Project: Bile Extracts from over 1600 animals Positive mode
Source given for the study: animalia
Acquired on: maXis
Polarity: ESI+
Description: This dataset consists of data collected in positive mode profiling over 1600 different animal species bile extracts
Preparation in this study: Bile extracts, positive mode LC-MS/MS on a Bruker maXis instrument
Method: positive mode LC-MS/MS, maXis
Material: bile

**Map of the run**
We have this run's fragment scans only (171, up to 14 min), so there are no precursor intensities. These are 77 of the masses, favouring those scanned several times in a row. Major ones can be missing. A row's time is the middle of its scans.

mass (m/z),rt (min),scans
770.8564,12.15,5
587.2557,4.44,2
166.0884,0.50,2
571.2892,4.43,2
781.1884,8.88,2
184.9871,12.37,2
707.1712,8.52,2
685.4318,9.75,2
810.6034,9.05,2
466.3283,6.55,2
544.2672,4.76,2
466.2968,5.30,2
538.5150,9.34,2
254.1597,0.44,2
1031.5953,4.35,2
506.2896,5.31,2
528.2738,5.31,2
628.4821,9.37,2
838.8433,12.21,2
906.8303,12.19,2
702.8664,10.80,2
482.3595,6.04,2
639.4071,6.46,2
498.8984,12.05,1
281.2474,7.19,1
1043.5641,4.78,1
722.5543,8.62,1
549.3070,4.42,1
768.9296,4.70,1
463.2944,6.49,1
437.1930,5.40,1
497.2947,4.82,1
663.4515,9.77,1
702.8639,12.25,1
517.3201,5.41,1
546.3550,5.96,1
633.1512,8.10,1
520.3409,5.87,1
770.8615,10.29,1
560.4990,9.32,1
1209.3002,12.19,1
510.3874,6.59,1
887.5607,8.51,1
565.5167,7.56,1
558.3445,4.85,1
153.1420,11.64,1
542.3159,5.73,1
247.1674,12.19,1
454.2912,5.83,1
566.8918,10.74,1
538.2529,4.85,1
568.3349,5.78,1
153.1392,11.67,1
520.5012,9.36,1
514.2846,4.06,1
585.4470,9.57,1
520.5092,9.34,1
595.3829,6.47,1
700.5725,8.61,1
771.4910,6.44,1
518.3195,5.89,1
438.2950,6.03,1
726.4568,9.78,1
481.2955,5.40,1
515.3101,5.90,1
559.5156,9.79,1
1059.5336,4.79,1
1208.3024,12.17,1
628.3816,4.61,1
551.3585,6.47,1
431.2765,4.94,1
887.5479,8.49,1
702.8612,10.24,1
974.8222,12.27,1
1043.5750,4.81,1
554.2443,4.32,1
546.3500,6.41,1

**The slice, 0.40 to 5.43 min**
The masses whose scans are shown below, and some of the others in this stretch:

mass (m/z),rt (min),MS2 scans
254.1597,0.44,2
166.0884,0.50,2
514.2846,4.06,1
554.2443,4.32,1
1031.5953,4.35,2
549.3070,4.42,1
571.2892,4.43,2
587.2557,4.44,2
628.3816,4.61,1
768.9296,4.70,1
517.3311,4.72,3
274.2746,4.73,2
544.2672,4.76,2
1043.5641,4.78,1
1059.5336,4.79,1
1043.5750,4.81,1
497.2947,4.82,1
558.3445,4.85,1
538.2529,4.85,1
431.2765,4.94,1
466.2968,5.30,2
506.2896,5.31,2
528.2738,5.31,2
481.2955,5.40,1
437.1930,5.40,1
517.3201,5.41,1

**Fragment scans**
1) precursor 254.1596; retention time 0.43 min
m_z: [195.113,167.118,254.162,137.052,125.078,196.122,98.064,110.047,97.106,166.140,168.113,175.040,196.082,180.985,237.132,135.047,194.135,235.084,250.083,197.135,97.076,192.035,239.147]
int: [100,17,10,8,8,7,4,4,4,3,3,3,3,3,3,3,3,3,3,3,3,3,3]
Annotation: Tentatively Verpacamide A, NC(N)=NCCCC1NC(=O)C2CCCN2C1=O or a related isomer (C11H19N5O2, [M+H]+). This scan alone may not settle the call.
Peaks: 167.118 C9H15N2O+ (loss of C2H5N3O); 195.113 C10H15N2O2+ (loss of CH5N3); 254.162 precursor

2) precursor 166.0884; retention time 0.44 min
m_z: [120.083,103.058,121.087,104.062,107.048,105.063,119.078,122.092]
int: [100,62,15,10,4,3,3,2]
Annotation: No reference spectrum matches. Tentative formulas, best first: C6H16NO2S+ 0.49. Neutral losses: CH2O2 to 120.083.

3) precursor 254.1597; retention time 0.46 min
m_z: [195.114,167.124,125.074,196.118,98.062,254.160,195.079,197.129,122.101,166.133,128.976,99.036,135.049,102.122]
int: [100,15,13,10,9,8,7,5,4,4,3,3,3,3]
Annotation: Ion formula probably C11H20N5O2+. This scan alone may not settle the call.

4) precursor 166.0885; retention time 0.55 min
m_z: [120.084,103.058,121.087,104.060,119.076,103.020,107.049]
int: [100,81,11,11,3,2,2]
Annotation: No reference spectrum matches. Tentative formulas, best first: C6H16NO2S+ 0.77. If right, neutral C6H15NO2S, [M+H]+. Under C6H16NO2S+: assigned ions: 120.084 C5H14NS+, 103.058 C5H11S+. Neutral losses: CH2O2 to 120.084.

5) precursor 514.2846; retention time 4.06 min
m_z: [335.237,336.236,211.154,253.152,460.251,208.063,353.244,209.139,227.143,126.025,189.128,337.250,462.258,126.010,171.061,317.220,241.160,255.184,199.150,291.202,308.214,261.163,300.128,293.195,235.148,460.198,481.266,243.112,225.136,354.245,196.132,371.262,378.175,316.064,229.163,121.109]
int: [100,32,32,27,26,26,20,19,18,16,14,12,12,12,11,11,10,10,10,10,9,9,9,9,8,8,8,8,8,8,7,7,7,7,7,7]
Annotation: C26H44NO7S+; most likely C26H43NO7S as [M+H]+. No structure assigned.
Structure candidates for C26H43NO7S [M+H]+, most likely first: 7-oxo-taurodeoxycholate, CC(CCC(=O)NCCS(=O)(=O)O)C1CCC2C3C(=O)CC4CC(O)CCC4(C)C3CC(O)C12C (0.40); other (0.60)
Peaks: 189.128 C13H17O+; 196.132 C11H18NO2+; 199.150 C12H23S+; 208.063 C7H14NO4S+; 209.139 C9H21O5+; 227.143 C16H19O+; 229.163 C13H25OS+; 235.148 C18H19+; 261.163 C20H21+; 300.128 C14H22NO4S+; 337.250 C24H33O+; 353.244 C24H33O2+; 371.262 C21H39O3S+; 460.251 C26H38NO4S+ (loss of 3 H2O)

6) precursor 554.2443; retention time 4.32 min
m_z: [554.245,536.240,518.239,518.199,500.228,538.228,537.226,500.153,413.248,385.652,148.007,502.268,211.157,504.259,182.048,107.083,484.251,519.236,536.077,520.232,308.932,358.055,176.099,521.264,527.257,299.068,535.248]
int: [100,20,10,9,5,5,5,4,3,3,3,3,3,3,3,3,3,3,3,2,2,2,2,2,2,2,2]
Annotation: Ion formula probably C29H36N3O8+. This scan alone may not settle the call.
Peaks: 358.055 C17H12NO8+; 500.228 C27H34NO8+ (loss of C2H2N2); 536.240 C29H34N3O7+ (loss of H2O); 537.226 C29H33N2O8+ (loss of NH3); 554.245 precursor

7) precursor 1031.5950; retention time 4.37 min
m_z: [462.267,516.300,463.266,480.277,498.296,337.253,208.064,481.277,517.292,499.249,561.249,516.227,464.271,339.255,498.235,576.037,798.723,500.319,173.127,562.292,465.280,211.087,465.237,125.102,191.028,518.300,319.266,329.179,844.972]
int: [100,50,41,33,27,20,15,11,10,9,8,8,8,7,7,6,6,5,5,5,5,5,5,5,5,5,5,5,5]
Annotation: Composition C52H91N2O14S2+; not identified further. This scan alone may not settle the call.
Peaks: 173.127 C8H17N2O2+; 208.064 C7H14NO4S+; 211.087 C13H11N2O+; 319.266 C18H39O2S+

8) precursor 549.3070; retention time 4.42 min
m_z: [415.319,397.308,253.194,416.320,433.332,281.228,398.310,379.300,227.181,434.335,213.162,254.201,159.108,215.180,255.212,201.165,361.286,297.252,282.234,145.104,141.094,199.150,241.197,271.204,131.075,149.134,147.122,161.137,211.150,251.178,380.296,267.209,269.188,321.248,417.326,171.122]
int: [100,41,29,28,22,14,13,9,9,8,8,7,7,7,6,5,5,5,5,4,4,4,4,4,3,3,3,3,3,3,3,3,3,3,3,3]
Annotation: C27H49O9S+; most likely C27H48O9S as [M+H]+. No structure assigned. Much of the strong signal is not assigned to this ion.

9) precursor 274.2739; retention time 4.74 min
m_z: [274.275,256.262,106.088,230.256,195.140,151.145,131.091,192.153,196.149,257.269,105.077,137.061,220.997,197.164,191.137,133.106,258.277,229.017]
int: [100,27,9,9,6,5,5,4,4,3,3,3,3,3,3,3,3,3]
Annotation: Ion formula probably C16H36NO2+.

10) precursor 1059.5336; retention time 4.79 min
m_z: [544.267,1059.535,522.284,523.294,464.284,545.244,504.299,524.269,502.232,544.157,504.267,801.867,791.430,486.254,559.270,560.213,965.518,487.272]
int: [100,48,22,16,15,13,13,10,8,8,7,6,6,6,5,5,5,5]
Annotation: Ion formula probably C52H89KN2NaO12S2+. Another ion of the same compound would help confirm this. Much of the strong signal is not assigned to this ion.

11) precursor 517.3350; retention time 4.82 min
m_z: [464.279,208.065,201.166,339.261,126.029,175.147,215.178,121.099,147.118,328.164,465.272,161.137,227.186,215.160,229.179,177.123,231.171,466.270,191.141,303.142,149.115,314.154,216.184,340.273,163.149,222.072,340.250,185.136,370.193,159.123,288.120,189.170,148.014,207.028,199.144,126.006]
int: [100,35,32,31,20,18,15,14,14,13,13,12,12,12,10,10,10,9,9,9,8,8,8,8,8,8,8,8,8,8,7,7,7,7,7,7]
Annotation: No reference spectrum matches. No confident formula. By mass alone: 163.149 C12H19+, 159.123 C6H15N4O+.

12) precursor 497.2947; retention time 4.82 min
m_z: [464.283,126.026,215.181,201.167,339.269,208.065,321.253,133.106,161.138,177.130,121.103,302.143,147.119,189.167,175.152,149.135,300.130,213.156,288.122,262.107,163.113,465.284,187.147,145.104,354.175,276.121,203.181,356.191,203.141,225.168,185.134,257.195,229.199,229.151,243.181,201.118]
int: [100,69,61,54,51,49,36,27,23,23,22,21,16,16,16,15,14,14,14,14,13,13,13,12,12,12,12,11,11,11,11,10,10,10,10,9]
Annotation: Composition C27H45O6S+; not identified further. This scan alone may not settle the call. Much of the strong signal is not assigned to this ion.

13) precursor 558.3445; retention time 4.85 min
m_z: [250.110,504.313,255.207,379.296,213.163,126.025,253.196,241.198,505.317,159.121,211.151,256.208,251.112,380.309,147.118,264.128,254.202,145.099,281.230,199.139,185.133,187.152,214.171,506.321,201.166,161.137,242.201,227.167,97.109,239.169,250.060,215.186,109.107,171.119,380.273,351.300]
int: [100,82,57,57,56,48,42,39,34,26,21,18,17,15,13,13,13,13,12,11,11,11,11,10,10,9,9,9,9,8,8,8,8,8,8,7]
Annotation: Tentatively CC(CCCC(C)C1CCC2C3C(O)CC4CC(O)CCC4(C)C3CC(O)C12C)C(=O)NCCS(=O)(=O)O or a related isomer (C29H51NO7S, [M+H]+). Likely class: Steroids and steroid derivatives.
Structure candidates for C29H51NO7S [M+H]+, most likely first: CC(CCCC(C)C1CCC2C3C(O)CC4CC(O)CCC4(C)C3CC(O)C12C)C(=O)NCCS(=O)(=O)O (0.27); CC(CCCC(C)C1C(O)CC2C3C(O)CC4CC(O)CCC4(C)C3CCC21C)C(=O)NCCS(=O)(=O)O (in silico) (0.06); CC(CCCC(C)C1CCC2C3C(O)CC4CC(O)CC(O)C4(C)C3CCC12C)C(=O)NCCS(=O)(=O)O (0.05); other (0.62)
Peaks: 147.118 C11H15+; 159.121 C9H19S+; 161.137 C9H21S+; 171.119 C10H19S+; 185.133 C14H17+; 187.152 C11H23S+; 201.166 C12H25S+; 211.151 C13H23S+; 213.163 C16H21+; 241.198 C15H29S+; 250.110 C10H20NO4S+; 264.128 C11H22NO4S+; 281.230 C18H33S+; 379.296 C27H39O+; 504.313 C29H46NO4S+ (loss of 3 H2O)

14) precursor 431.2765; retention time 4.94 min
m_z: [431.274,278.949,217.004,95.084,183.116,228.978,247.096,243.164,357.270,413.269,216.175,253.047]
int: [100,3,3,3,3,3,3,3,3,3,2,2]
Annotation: Ion formula probably C24H40NaO5+. This scan alone may not settle the call.

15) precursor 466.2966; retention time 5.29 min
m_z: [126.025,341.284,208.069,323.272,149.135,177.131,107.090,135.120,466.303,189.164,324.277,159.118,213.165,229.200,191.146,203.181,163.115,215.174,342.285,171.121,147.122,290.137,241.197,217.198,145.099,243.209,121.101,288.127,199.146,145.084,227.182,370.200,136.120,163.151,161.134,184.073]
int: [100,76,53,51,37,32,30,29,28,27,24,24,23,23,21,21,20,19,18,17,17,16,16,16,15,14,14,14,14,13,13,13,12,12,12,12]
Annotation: Composition C26H44NO4S+; not identified further.
Peaks: 121.101 C9H13+; 159.118 C12H15+; 163.115 C8H19OS+; 171.121 C10H19S+; 177.131 C9H21OS+; 189.164 C14H21+; 191.146 C10H23OS+; 199.146 C15H19+; 203.181 C12H27S+; 217.198 C13H29S+; 227.182 C14H27S+; 229.200 C14H29S+; 243.209 C18H27+; 288.127 C13H22NO4S+; 290.137 C16H20NO4+; 323.272 C24H35+; 342.285 C20H40NOS+; 466.303 precursor

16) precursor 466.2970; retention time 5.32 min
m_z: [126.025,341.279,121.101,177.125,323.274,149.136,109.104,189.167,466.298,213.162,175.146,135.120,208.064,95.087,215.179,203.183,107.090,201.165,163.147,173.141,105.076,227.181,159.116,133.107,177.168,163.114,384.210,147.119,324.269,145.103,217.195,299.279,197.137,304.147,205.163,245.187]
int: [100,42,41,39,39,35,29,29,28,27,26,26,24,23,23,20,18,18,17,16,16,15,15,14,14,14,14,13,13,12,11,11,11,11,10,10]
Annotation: Composition C26H44NO4S+; not identified further. Likely class: Steroids and steroid derivatives.
Peaks: 121.101 C9H13+; 145.103 C8H17S+; 147.119 C8H19S+; 159.116 C12H15+; 163.114 C8H19OS+; 163.147 C12H19+; 175.146 C13H19+; 189.167 C11H25S+; 197.137 C12H21S+; 203.183 C12H27S+; 205.163 C11H25OS+; 208.064 C7H14NO4S+; 213.162 C16H21+; 215.179 C16H23+; 217.195 C16H25+; 227.181 C14H27S+; 245.187 C17H25O+; 299.279 C19H39S+; 466.298 precursor

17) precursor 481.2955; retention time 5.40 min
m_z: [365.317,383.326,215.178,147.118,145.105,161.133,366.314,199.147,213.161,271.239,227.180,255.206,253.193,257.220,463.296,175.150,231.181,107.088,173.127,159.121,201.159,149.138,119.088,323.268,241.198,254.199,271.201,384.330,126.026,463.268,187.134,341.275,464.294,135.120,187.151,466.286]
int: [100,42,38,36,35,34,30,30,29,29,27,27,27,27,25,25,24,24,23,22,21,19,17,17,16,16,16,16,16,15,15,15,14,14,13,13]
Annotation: Composition C27H45O5S+; not identified further. This scan alone may not settle the call. Much of the strong signal is not assigned to this ion.

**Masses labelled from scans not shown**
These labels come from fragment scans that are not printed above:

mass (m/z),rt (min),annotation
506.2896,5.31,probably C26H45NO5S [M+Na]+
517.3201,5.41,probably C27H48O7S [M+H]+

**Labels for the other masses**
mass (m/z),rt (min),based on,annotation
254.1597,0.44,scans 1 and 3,"tentatively Verpacamide A or an isomer, C11H19N5O2 [M+H]+"
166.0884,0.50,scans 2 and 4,unknown
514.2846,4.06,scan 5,probably C26H43NO7S [M+H]+
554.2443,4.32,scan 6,tentatively C29H36N3O8+
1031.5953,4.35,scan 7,probably C52H91N2O14S2+
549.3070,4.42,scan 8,probably C27H48O9S [M+H]+ (the spectrum may be mixed)
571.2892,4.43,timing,probably [M+Na]+ of the molecule that gives 549.3070 (C27H48O9S)
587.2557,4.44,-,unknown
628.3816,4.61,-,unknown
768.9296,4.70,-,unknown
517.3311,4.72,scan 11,unknown
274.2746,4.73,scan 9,tentatively C16H36NO2+
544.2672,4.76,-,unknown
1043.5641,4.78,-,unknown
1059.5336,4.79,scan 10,tentatively C52H89KN2NaO12S2+ (the spectrum may be mixed)
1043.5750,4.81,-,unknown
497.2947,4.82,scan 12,probably C27H45O6S+ (the spectrum may be mixed)
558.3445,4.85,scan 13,"tentatively CC(CCCC(C)C1CCC2C3C(O)CC4CC(O)CCC4(C)C3CC(O)C12C)C(=O)NCCS(=O)(=O)O or an isomer, C29H51NO7S [M+H]+"
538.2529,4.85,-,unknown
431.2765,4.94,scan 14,tentatively C24H40NaO5+
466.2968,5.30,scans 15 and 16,C26H44NO4S+
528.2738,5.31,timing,probably [M+2Na-H]+ of the molecule that gives 506.2896 (C26H45NO5S)
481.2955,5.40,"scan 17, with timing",probably [M+H-2H2O]+ of the molecule that gives 517.3201 (C27H48O7S)
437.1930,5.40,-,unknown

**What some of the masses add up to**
- At 4.42 min, 2 masses probably come from one molecule, C27H48O9S: 549.3070 [M+H]+ and 571.2892 [M+Na]+.
- At 5.31 min, 2 masses probably come from one molecule, C26H45NO5S: 506.2896 [M+Na]+ and 528.2738 [M+2Na-H]+.
- At 5.41 min, 2 masses probably come from one molecule, C27H48O7S: 517.3201 [M+H]+ and 481.2955 [M+H-2H2O]+.